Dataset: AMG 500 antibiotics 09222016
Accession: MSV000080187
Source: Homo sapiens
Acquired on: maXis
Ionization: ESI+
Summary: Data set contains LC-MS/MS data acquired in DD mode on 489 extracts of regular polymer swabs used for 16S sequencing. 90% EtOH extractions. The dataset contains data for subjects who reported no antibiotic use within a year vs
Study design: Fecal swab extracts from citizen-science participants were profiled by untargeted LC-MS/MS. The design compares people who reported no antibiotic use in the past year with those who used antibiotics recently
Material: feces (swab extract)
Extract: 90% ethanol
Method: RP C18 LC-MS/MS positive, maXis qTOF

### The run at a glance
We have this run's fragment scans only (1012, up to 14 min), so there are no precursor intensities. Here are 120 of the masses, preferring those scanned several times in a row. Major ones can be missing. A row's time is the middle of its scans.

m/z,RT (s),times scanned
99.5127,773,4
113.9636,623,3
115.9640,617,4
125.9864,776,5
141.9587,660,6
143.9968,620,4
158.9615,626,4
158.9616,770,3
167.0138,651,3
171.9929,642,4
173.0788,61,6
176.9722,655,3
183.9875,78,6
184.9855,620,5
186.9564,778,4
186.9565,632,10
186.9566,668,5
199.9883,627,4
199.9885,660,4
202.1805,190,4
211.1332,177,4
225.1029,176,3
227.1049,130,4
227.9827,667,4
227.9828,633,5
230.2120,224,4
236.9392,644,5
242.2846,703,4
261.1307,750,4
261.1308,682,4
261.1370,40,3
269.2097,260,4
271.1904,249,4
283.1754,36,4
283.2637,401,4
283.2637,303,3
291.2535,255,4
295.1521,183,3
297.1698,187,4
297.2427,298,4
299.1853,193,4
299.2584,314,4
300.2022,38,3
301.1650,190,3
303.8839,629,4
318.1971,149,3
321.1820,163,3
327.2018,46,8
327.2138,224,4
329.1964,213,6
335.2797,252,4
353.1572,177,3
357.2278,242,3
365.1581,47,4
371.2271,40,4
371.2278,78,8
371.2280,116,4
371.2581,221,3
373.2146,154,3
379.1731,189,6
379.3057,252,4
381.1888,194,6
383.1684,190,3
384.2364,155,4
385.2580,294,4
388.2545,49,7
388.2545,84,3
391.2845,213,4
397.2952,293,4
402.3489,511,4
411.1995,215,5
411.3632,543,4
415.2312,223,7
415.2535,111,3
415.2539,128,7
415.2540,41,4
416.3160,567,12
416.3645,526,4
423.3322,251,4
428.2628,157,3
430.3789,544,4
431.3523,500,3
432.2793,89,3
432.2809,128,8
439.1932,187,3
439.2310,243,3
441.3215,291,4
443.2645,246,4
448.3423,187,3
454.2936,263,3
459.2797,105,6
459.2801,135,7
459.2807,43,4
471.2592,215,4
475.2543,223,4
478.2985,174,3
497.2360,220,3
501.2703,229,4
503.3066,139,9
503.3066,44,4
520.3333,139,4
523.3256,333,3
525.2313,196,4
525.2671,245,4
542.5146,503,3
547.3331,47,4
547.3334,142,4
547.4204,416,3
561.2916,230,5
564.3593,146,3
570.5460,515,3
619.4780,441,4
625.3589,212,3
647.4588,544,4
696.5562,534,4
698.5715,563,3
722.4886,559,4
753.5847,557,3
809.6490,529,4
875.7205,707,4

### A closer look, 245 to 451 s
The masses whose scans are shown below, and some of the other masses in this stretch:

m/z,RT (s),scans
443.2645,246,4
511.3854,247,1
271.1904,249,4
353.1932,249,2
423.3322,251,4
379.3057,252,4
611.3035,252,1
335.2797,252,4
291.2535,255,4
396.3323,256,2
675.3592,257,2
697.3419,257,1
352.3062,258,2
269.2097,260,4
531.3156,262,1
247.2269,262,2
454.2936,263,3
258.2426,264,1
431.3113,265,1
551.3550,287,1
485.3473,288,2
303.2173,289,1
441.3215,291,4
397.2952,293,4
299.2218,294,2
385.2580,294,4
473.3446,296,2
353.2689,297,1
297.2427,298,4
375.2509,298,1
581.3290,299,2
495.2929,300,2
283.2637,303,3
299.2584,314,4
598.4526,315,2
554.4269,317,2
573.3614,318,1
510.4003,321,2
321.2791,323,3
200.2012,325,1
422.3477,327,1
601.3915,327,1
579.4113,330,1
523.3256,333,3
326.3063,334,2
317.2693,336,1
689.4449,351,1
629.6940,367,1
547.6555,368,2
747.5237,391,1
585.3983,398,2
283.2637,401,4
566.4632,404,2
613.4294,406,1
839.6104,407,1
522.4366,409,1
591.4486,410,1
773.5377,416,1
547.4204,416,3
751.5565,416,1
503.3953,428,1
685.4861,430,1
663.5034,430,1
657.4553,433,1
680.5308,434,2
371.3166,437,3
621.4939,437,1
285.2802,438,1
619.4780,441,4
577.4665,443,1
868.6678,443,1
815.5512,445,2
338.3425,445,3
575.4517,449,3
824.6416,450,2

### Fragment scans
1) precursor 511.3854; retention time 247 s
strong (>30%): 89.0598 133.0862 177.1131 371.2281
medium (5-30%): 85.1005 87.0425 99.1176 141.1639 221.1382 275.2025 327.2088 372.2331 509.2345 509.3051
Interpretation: Ion C26H55O9+, likely [M+H]+ of C26H54O9; structure open. Likely class: Organooxygen compounds.
Peak assignments: m/z 85.1005 C6H13+; m/z 89.0598 C4H9O2+; m/z 99.1176 C7H15+; m/z 133.0862 C6H13O3+; m/z 141.1639 C10H21+; m/z 177.1131 C8H17O4+; m/z 221.1382 C10H21O5+; m/z 275.2025 C18H27O2+; m/z 371.2281 C16H35O9+ loss of C10H20

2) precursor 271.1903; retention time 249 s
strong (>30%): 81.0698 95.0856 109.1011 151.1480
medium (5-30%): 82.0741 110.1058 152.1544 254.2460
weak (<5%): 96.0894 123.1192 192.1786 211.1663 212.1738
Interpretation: Ion C15H27O4+, likely [M+H]+ of C15H26O4; structure open.
Candidates for C15H26O4 [M+H]+, with the chance of each: [(Z)-2-acetyloxyundec-5-enyl] acetate, CCCCCC=CCCC(COC(C)=O)OC(C)=O: 8%; CC(=O)OCCC1C(C)(C)CCCC1(C)OC(C)=O: 4%; CCCCCC=CCC(CCOC(C)=O)OC(C)=O (in silico): 3%; something else: 85%
Peak assignments: m/z 81.0698 C6H9+ loss of C9H18O4; m/z 95.0856 C7H11+ loss of C8H16O4; m/z 109.1011 C8H13+ loss of C7H14O4; m/z 151.1480 C11H19+ loss of C4H8O4

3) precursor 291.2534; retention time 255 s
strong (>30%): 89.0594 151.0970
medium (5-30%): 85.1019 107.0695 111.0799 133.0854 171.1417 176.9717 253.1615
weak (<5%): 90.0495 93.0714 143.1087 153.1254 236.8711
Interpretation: Ion C16H35O4+, likely [M+H]+ of C16H34O4; structure open. Likely class: Organooxygen compounds.
Peak assignments: m/z 85.1019 C6H13+; m/z 107.0695 C4H11O3+ loss of C12H24O; m/z 111.0799 C7H11O+; m/z 151.0970 C6H15O4+ loss of C10H20

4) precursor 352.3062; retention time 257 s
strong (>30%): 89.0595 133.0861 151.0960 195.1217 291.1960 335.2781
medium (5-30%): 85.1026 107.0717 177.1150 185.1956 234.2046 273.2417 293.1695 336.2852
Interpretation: Ion C18H42NO5+, likely [M+NH4]+ of C18H38O5; structure open. Likely class: Organooxygen compounds.
Candidates for C18H38O5 [M+NH4]+, with the chance of each: 2-[2-[2-(2-decoxyethoxy)ethoxy]ethoxy]ethanol, CCCCCCCCCCOCCOCCOCCOCCO: 49%; 2-[2-[2-[2-(2-methylnonoxy)ethoxy]ethoxy]ethoxy]ethanol, CCCCCCCC(C)COCCOCCOCCOCCO: 6%; 2-[2-[2-[2-(8-methylnonoxy)ethoxy]ethoxy]ethoxy]ethanol, CC(C)CCCCCCCOCCOCCOCCOCCO: 6%; 2-[2-[2-[2-(2-propylheptoxy)ethoxy]ethoxy]ethoxy]ethanol, CCCCCC(CCC)COCCOCCOCCOCCO: 4%; something else: 35%
Peak assignments: m/z 151.0960 C6H15O4+; m/z 195.1217 C8H19O5+ loss of C10H23N; m/z 273.2417 C16H33O3+; m/z 335.2781 C18H39O5+ loss of NH3

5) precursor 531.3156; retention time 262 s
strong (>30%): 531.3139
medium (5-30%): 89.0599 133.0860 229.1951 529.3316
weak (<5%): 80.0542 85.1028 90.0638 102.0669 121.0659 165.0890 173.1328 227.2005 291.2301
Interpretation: Fragments with one fitting formula: 173.1328 C13H17+, 121.0659 C8H9O+, 89.0599 C4H9O2+. Formula: undetermined. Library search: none.

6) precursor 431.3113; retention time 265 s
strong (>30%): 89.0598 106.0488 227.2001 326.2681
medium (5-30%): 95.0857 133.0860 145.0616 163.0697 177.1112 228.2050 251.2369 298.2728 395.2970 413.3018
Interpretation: Ion C22H43N2O6+, likely [M+H]+ of C22H42N2O6; structure open. Likely class: Carboxylic acids and derivatives.
Candidates for C22H42N2O6 [M+H]+, with the chance of each: N-3-hydroxy-13-methyl-hexadecanoyl glycyl-serine, CC(C)CCCCCCCCCCCC(O)CC(=O)NCC(=O)NC(CO)C(=O)O: 19%; CCCCCCCCCCCCCCC(O)CC(=O)NCC(=O)NC(CO)C(=O)O (in silico): 5%; something else: 76%
Peak assignments: m/z 95.0857 C7H11+; m/z 145.0616 C5H9N2O3+; m/z 227.2001 C14H27O2+; m/z 251.2369 C17H31O+ loss of C5H12N2O5; m/z 298.2728 C18H36NO2+ loss of C4H7NO4; m/z 326.2681 C19H36NO3+ loss of C3H7NO3; m/z 413.3018 C22H41N2O5+ loss of H2O

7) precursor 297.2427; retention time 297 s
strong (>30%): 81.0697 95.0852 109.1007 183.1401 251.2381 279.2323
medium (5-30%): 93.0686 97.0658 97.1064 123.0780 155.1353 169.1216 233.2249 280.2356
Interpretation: Composition C18H33O3+; not identified further.
Peak assignments: m/z 81.0697 C6H9+; m/z 95.0852 C7H11+; m/z 97.0658 C6H9O+; m/z 109.1007 C8H13+ loss of C10H20O3; m/z 169.1216 C10H17O2+ loss of C8H16O; m/z 233.2249 C17H29+ loss of CH2O2 + H2O; m/z 251.2381 C17H31O+ loss of CH2O2; m/z 279.2323 C18H31O2+ loss of H2O

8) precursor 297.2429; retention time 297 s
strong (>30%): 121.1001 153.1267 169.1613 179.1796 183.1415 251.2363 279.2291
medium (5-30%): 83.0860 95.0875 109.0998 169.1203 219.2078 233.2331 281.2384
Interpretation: Composition C18H33O3+; not identified further. A better scan would help confirm this.

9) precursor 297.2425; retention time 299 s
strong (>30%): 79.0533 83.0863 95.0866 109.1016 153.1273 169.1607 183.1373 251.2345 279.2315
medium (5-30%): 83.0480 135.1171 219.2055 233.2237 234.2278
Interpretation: Composition C18H33O3+; not identified further.
Peak assignments: m/z 79.0533 C6H7+; m/z 83.0863 C6H11+; m/z 95.0866 C7H11+; m/z 109.1016 C8H13+ loss of C10H20O3; m/z 135.1171 C10H15+ loss of C8H18O3; m/z 153.1273 C10H17O+ loss of C8H16O2; m/z 183.1373 C11H19O2+ loss of C7H14O; m/z 279.2315 C18H31O2+ loss of H2O

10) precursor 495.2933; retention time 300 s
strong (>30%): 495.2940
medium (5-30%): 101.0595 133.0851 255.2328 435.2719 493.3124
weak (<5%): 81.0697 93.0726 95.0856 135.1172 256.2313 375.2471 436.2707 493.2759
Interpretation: Tentative composition C25H44NaO8+.
Peak assignments: m/z 81.0697 C6H9+; m/z 95.0856 C7H11+; m/z 101.0595 C5H9O2+; m/z 133.0851 C6H13O3+; m/z 135.1172 C10H15+; m/z 255.2328 C16H31O2+; m/z 435.2719 C23H40NaO6+ loss of C2H4O2; m/z 495.2940 C25H44NaO8+ precursor

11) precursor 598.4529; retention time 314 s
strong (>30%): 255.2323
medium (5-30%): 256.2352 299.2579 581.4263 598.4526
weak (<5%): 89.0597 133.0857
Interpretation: [M+NH4]+ of C30H60O10; probably CCCCCCCCCCCCCC(=O)OCCOCCOCCOCCOCCOCCOCCOCCO or a near isomer. Likely class: Fatty Acyls.
Peak assignments: m/z 133.0857 C6H13O3+; m/z 255.2323 C16H31O2+; m/z 299.2579 C18H35O3+; m/z 581.4263 C30H61O10+ loss of NH3; m/z 598.4526 C30H64NO10+ precursor

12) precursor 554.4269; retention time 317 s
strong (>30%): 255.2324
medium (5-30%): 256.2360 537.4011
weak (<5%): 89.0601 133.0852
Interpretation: [M+NH4]+ of C28H56O9; probably CCCCCCCCCCCCCC(=O)OCCOCCOCCOCCOCCOCCOCCO or a near isomer. Likely class: Fatty Acyls.
Peak assignments: m/z 255.2324 C16H31O2+; m/z 537.4011 C28H57O9+ loss of NH3

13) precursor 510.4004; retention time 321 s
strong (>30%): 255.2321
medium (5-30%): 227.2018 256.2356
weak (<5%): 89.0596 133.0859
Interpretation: Tentatively CCCCCCCCCCCCCC(=O)OCCOCCOCCOCCOCCOCCO or a related isomer (C26H52O8, [M+NH4]+). Likely class: Fatty Acyls.
Peak assignments: m/z 227.2018 C14H27O2+; m/z 255.2321 C16H31O2+

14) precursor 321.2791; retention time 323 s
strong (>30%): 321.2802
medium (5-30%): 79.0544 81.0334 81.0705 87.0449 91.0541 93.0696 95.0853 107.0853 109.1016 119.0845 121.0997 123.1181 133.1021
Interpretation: Composition C21H37O2+; not identified further.
Peak assignments: m/z 79.0544 C6H7+; m/z 81.0334 C5H5O+; m/z 81.0705 C6H9+; m/z 87.0449 C4H7O2+; m/z 91.0541 C7H7+; m/z 93.0696 C7H9+; m/z 95.0853 C7H11+; m/z 107.0853 C8H11+; m/z 109.1016 C8H13+; m/z 119.0845 C9H11+; m/z 133.1021 C10H13+ loss of C11H24O2; m/z 321.2802 C21H37O2+ precursor

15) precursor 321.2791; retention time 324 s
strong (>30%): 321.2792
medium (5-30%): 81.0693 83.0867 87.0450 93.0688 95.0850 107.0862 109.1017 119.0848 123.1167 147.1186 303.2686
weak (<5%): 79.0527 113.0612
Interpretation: Ion C21H37O2+, likely [M+H]+ of C21H36O2; structure open.
Peak assignments: m/z 81.0693 C6H9+; m/z 87.0450 C4H7O2+; m/z 95.0850 C7H11+; m/z 107.0862 C8H11+; m/z 109.1017 C8H13+; m/z 119.0848 C9H11+; m/z 123.1167 C9H15+ loss of C12H22O2; m/z 303.2686 C21H35O+ loss of H2O; m/z 321.2792 C21H37O2+ precursor

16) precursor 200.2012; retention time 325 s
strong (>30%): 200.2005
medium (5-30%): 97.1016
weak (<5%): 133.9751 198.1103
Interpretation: Composition C12H26NO+; not identified further.
Peak assignments: m/z 97.1016 C7H13+ loss of C5H13NO; m/z 200.2005 C12H26NO+ precursor

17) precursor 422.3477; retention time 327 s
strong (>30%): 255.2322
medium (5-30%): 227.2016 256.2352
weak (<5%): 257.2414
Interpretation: Composition C22H48NO6+; not identified further. Much of the strong signal is not assigned to this ion.

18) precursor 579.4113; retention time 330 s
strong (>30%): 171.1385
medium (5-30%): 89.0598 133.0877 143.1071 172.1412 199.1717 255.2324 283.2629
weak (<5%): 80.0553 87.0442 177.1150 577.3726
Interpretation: Tentatively CCCCCCCC(=O)OCCOCCOCCOCCOCCOCCOCCOC(=O)CCCCCCC or a related isomer (C30H58O10, [M+H]+).
Candidates for C30H58O10 [M+H]+, with the chance of each: CCCCCCCC(=O)OCCOCCOCCOCCOCCOCCOCCOC(=O)CCCCCCC: 40%; CCCCCCCC(=O)OCCOCCOCCOCCOCCOCCOCCOC(=O)C(CC)CCCC: 12%; CCCCCCCCCC(=O)OCCOCCOCCOCCOCCOCCOCCOC(=O)CCCCC: 7%; CCCCC(CC)C(=O)OCCOCCOCCOCCOCCOCCOCCOC(=O)C(CC)CCCC: 4%; something else: 37%
Peak assignments: m/z 89.0598 C4H9O2+; m/z 143.1071 C8H15O2+; m/z 171.1385 C10H19O2+; m/z 255.2324 C16H31O2+; m/z 283.2629 C18H35O2+

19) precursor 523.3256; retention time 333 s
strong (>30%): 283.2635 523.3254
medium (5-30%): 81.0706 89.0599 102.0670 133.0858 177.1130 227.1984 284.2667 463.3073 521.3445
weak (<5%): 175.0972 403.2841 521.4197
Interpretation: Fragments with one fitting formula: 89.0599 C4H9O2+, 81.0706 C6H9+. Formula: undetermined. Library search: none.

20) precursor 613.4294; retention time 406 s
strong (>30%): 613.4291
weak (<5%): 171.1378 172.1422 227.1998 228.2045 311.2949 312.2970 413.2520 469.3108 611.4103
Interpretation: Ion C32H62NaO9+, likely [M+Na]+ of C32H62O9; structure open.
Candidates for C32H62O9 [M+Na]+, with the chance of each: CCCCCCCCCCCC(=O)OCCOCCOCCOCCOCCOCCOC(=O)CCCCCCC: 45%; CCCCCCCCCCCC(=O)OCCOCCOCCOCCOCCOCCOC(=O)C(CC)CCCC: 25%; something else: 30%
Peak assignments: m/z 171.1378 C10H19O2+; m/z 227.1998 C14H27O2+; m/z 311.2949 C20H39O2+; m/z 413.2520 C20H38NaO7+; m/z 469.3108 C24H46NaO7+ loss of C8H16O2; m/z 613.4291 C32H62NaO9+ precursor

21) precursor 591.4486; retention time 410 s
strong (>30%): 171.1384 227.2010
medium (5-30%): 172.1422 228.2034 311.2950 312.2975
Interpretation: Elutes with scan 20, and together they fit one molecule, C32H62O9, as [M+Na]+ there and [M+H]+ here. [M+H]+ of C32H62O9; probably CCCCCCCCCCCC(=O)OCCOCCOCCOCCOCCOCCOC(=O)CCCCCCC or a near isomer.
Peak assignments: m/z 171.1384 C10H19O2+; m/z 227.2010 C14H27O2+; m/z 311.2950 C20H39O2+

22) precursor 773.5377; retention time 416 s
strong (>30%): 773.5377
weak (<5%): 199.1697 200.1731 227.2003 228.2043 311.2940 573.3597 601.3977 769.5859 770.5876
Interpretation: Tentatively CCCCCCCCCCCC(=O)OCCOCCOCCOCCOCCOCCOCCOCCOCCOC(=O)CCCCCCCCC or a related isomer (C40H78O12, [M+Na]+). Likely class: Glycerolipids. Another ion of the same compound would help confirm this.
Peak assignments: m/z 199.1697 C12H23O2+; m/z 227.2003 C14H27O2+; m/z 311.2940 C20H39O2+; m/z 573.3597 C28H54NaO10+; m/z 773.5377 C40H78NaO12+ precursor

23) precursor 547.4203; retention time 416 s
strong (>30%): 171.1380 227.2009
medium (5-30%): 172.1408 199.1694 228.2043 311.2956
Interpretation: Tentatively CCCCCCCCCCCC(=O)OCCOCCOCCOCCOCCOC(=O)CCCCCCC or a related isomer (C30H58O8, [M+H]+). Likely class: Glycerolipids.
Peak assignments: m/z 171.1380 C10H19O2+; m/z 199.1694 C12H23O2+; m/z 227.2009 C14H27O2+; m/z 311.2956 C20H39O2+

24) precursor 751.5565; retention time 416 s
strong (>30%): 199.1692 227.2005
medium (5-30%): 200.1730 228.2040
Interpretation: Elutes with scan 22, and together they fit one molecule, C40H78O12, as [M+Na]+ there and [M+H]+ here. That would make the ion C40H79O12+.
Peak assignments: m/z 199.1692 C12H23O2+; m/z 227.2005 C14H27O2+

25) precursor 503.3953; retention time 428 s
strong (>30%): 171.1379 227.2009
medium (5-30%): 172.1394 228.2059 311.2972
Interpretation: Tentatively CCCCCCCCCCCC(=O)OCCOCCOCCOCCOC(=O)CCCCCCC or a related isomer (C28H54O7, [M+H]+).
Peak assignments: m/z 171.1379 C10H19O2+; m/z 227.2009 C14H27O2+

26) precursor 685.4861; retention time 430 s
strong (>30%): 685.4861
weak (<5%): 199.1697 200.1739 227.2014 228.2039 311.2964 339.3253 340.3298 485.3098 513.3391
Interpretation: Ion C36H70NaO10+, likely [M+Na]+ of C36H70O10; structure open. Likely class: Fatty Acyls. Another ion of the same compound would help confirm this.
Peak assignments: m/z 199.1697 C12H23O2+; m/z 227.2014 C14H27O2+; m/z 311.2964 C20H39O2+; m/z 339.3253 C22H43O2+; m/z 485.3098 C24H46NaO8+; m/z 513.3391 C26H50NaO8+ loss of C10H20O2; m/z 685.4861 C36H70NaO10+ precursor

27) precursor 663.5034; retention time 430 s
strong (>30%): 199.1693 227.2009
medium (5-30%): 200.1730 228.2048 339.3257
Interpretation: Appears at about the same time as scan 26, and together they fit one molecule, C36H70O10, as [M+Na]+ there and [M+H]+ here. The ion is then C36H71O10+.
Peak assignments: m/z 199.1693 C12H23O2+; m/z 227.2009 C14H27O2+; m/z 339.3257 C22H43O2+

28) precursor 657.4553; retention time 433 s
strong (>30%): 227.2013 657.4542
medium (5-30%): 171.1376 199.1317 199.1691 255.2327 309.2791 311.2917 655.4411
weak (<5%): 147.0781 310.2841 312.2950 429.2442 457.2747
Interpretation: Tentatively CCCCCCCCCCCCCCCCCC(=O)OCCOCCOCCOCCOCCOCCOCCOC(C)=O or a related isomer (C34H66O10, [M+Na]+). Likely class: Fatty Acyls. A better scan would help confirm this.
Peak assignments: m/z 147.0781 C8H12NaO+; m/z 171.1376 C10H19O2+; m/z 199.1691 C12H23O2+; m/z 227.2013 C14H27O2+; m/z 255.2327 C16H31O2+; m/z 309.2791 C20H37O2+; m/z 429.2442 C20H38NaO8+; m/z 457.2747 C22H42NaO8+; m/z 657.4542 C34H66NaO10+ precursor

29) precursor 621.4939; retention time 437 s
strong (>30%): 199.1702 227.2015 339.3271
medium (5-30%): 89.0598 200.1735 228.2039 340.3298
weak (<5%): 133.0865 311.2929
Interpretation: Ion C34H69O9+, likely [M+H]+ of C34H68O9; structure open. Likely class: Fatty Acyls.
Candidates for C34H68O9 [M+H]+, with the chance of each: CCCCCCCCCCCCCCCCCCCC(=O)OCCOCCOCCOCCOCCOCCOCCO (in silico): 19%; something else: 81%
Peak assignments: m/z 199.1702 C12H23O2+; m/z 227.2015 C14H27O2+; m/z 339.3271 C22H43O2+

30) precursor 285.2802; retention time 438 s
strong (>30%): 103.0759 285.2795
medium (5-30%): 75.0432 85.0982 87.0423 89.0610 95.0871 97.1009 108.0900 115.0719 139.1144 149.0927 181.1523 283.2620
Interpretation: Ion C18H37O2+, likely [M+H]+ of C18H36O2; structure open.

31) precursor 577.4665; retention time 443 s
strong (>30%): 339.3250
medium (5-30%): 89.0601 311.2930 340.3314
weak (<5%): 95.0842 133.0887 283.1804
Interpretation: Tentative composition C32H65O8+. Another ion of the same compound would help confirm this.
Peak assignments: m/z 311.2930 C20H39O2+; m/z 339.3250 C22H43O2+

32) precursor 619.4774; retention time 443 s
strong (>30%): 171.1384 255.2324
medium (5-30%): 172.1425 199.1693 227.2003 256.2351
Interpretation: Tentative composition C34H67O9+. Another ion of the same compound would help confirm this.
Peak assignments: m/z 171.1384 C10H19O2+; m/z 199.1693 C12H23O2+; m/z 227.2003 C14H27O2+; m/z 255.2324 C16H31O2+

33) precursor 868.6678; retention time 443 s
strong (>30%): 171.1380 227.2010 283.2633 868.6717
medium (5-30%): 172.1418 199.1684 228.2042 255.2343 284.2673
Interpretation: Ion C46H94NO13+, likely [M+NH4]+ of C46H90O13; structure open. Likely class: Glycerolipids.
Candidates for C46H90O13 [M+NH4]+, with the chance of each: CCCCCCCCCCCCCCCC(=O)OCCOCCOCCOCCOCCOCCOCCOCCOCCOCCOC(=O)CCCCCCCCC: 43%; CCCCCCCCCCCCCCCCCC(=O)OCCOCCOCCOCCOCCOCCOCCOCCOCCOCCOC(=O)CCCCCCC: 14%; CCCCCCCCCCCCCC(=O)OCCOCCOCCOCCOCCOCCOCCOCCOCCOCCOC(=O)CCCCCCCCCCC (in silico): 7%; something else: 36%
Peak assignments: m/z 171.1380 C10H19O2+; m/z 199.1684 C12H23O2+; m/z 227.2010 C14H27O2+; m/z 283.2633 C18H35O2+; m/z 868.6717 C46H94NO13+ precursor

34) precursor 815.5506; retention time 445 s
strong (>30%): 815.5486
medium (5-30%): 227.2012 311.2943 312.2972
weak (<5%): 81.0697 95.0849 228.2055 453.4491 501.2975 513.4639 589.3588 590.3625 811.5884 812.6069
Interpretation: Fragments with one fitting formula: 95.0849 C7H11+, 81.0697 C6H9+. Formula: undetermined. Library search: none.

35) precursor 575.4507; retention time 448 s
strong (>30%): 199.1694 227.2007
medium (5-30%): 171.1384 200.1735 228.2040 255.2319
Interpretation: [M+H]+ of C32H62O8; probably CCCCCCCCCCCC(=O)OCCOCCOCCOCCOCCOC(=O)CCCCCCCCC or a near isomer. Likely class: Glycerolipids.
Peak assignments: m/z 171.1384 C10H19O2+; m/z 199.1694 C12H23O2+; m/z 227.2007 C14H27O2+; m/z 255.2319 C16H31O2+

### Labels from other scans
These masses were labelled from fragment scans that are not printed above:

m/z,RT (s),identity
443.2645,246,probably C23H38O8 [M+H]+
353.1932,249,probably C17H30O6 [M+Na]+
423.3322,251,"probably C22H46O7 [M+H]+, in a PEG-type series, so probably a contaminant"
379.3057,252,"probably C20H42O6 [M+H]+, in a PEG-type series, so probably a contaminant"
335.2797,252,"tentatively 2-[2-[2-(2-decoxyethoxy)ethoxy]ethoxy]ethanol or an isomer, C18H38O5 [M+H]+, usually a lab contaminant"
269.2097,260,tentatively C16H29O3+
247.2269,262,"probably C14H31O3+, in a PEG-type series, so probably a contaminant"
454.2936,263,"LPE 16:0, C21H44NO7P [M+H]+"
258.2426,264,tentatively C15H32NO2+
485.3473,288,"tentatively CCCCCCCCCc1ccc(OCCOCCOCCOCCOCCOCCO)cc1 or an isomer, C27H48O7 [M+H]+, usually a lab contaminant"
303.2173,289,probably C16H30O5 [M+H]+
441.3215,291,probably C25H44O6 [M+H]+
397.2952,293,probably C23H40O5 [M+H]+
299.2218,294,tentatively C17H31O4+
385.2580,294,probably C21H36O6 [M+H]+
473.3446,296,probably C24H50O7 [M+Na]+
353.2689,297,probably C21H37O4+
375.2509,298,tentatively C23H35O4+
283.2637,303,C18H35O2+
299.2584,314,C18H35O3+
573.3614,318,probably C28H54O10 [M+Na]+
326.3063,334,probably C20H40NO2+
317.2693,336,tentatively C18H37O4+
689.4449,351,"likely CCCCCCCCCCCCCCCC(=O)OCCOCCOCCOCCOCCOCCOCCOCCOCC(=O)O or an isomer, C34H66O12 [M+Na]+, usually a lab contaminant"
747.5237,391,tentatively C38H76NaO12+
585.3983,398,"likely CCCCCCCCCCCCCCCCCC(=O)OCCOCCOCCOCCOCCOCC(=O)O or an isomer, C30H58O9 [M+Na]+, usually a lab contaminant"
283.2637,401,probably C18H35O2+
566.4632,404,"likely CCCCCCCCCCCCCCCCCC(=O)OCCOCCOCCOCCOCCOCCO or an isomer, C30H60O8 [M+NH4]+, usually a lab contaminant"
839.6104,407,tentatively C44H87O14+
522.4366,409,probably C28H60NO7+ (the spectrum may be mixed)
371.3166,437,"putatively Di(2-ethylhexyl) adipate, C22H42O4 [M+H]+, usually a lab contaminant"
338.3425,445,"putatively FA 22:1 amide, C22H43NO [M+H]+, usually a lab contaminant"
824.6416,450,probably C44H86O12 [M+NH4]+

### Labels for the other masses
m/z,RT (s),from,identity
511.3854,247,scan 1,probably C26H54O9 [M+H]+
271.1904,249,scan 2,probably C15H26O4 [M+H]+
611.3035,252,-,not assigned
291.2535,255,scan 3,"probably C16H34O4 [M+H]+, in a PEG-type series, so probably a contaminant"
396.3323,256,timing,"probably [M+NH4]+ of the molecule that gives 379.3057 (C20H42O6), in a PEG-type series, so probably a contaminant"
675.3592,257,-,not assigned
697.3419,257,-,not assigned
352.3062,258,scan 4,probably C18H38O5 [M+NH4]+
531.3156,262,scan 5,not assigned
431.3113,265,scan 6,probably C22H42N2O6 [M+H]+
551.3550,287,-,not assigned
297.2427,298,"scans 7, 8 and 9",C18H33O3+
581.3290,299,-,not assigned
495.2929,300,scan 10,tentatively C25H44NaO8+
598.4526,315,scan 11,"likely CCCCCCCCCCCCCC(=O)OCCOCCOCCOCCOCCOCCOCCOCCO or an isomer, C30H60O10 [M+NH4]+, usually a lab contaminant"
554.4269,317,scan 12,"likely CCCCCCCCCCCCCC(=O)OCCOCCOCCOCCOCCOCCOCCO or an isomer, C28H56O9 [M+NH4]+, usually a lab contaminant"
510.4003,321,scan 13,"tentatively CCCCCCCCCCCCCC(=O)OCCOCCOCCOCCOCCOCCO or an isomer, C26H52O8 [M+NH4]+, usually a lab contaminant"
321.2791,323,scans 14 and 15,probably C21H36O2 [M+H]+
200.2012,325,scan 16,C12H26NO+
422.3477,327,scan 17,probably C22H48NO6+ (the spectrum may be mixed)
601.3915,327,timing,"probably [M+Na]+ of the molecule that gives 579.4113 (C30H58O10), usually a lab contaminant"
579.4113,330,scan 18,"tentatively CCCCCCCC(=O)OCCOCCOCCOCCOCCOCCOCCOC(=O)CCCCCCC or an isomer, C30H58O10 [M+H]+, usually a lab contaminant"
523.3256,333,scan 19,not assigned
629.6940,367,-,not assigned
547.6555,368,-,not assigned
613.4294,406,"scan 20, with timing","probably [M+Na]+ of the molecule that gives 591.4486 (C32H62O9), usually a lab contaminant"
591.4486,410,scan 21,"likely CCCCCCCCCCCC(=O)OCCOCCOCCOCCOCCOCCOC(=O)CCCCCCC or an isomer, C32H62O9 [M+H]+, usually a lab contaminant"
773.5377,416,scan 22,"tentatively CCCCCCCCCCCC(=O)OCCOCCOCCOCCOCCOCCOCCOCCOCCOC(=O)CCCCCCCCC or an isomer, C40H78O12 [M+Na]+, usually a lab contaminant"
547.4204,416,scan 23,"tentatively CCCCCCCCCCCC(=O)OCCOCCOCCOCCOCCOC(=O)CCCCCCC or an isomer, C30H58O8 [M+H]+, usually a lab contaminant"
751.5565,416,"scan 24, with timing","probably [M+H]+ of the molecule that gives 773.5377 (C40H78O12), usually a lab contaminant"
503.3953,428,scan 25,"tentatively CCCCCCCCCCCC(=O)OCCOCCOCCOCCOC(=O)CCCCCCC or an isomer, C28H54O7 [M+H]+, usually a lab contaminant"
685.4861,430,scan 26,probably C36H70O10 [M+Na]+
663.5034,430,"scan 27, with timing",probably [M+H]+ of the molecule that gives 685.4861 (C36H70O10)
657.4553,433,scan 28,"tentatively CCCCCCCCCCCCCCCCCC(=O)OCCOCCOCCOCCOCCOCCOCCOC(C)=O or an isomer, C34H66O10 [M+Na]+, usually a lab contaminant"
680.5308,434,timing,probably [M+NH4]+ of the molecule that gives 685.4861 (C36H70O10)
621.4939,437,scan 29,probably C34H68O9 [M+H]+
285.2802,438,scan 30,probably C18H36O2 [M+H]+
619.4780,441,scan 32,tentatively C34H67O9+
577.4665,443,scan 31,tentatively C32H65O8+
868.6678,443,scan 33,probably C46H90O13 [M+NH4]+
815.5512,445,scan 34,not assigned
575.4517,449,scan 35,"likely CCCCCCCCCCCC(=O)OCCOCCOCCOCCOCCOC(=O)CCCCCCCCC or an isomer, C32H62O8 [M+H]+, usually a lab contaminant"

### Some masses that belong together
- At 252 s, 2 masses probably come from one molecule, C20H42O6, in a PEG-type series, so probably a contaminant: 379.3057 [M+H]+ and 396.3323 [M+NH4]+.
- At 330 s, 2 masses probably come from one molecule, tentatively CCCCCCCC(=O)OCCOCCOCCOCCOCCOCCOCCOC(=O)CCCCCCC or an isomer (C30H58O10), usually a lab contaminant: 579.4113 [M+H]+ and 601.3915 [M+Na]+.
- At 410 s, 2 masses probably come from one molecule, likely CCCCCCCCCCCC(=O)OCCOCCOCCOCCOCCOCCOC(=O)CCCCCCC or an isomer (C32H62O9), usually a lab contaminant: 591.4486 [M+H]+ and 613.4294 [M+Na]+.
- At 416 s, 2 masses probably come from one molecule, tentatively CCCCCCCCCCCC(=O)OCCOCCOCCOCCOCCOCCOCCOCCOCCOC(=O)CCCCCCCCC or an isomer (C40H78O12), usually a lab contaminant: 773.5377 [M+Na]+ and 751.5565 [M+H]+.
- At 430 s, 3 masses probably come from one molecule, C36H70O10: 685.4861 [M+Na]+, 663.5034 [M+H]+ and 680.5308 [M+NH4]+.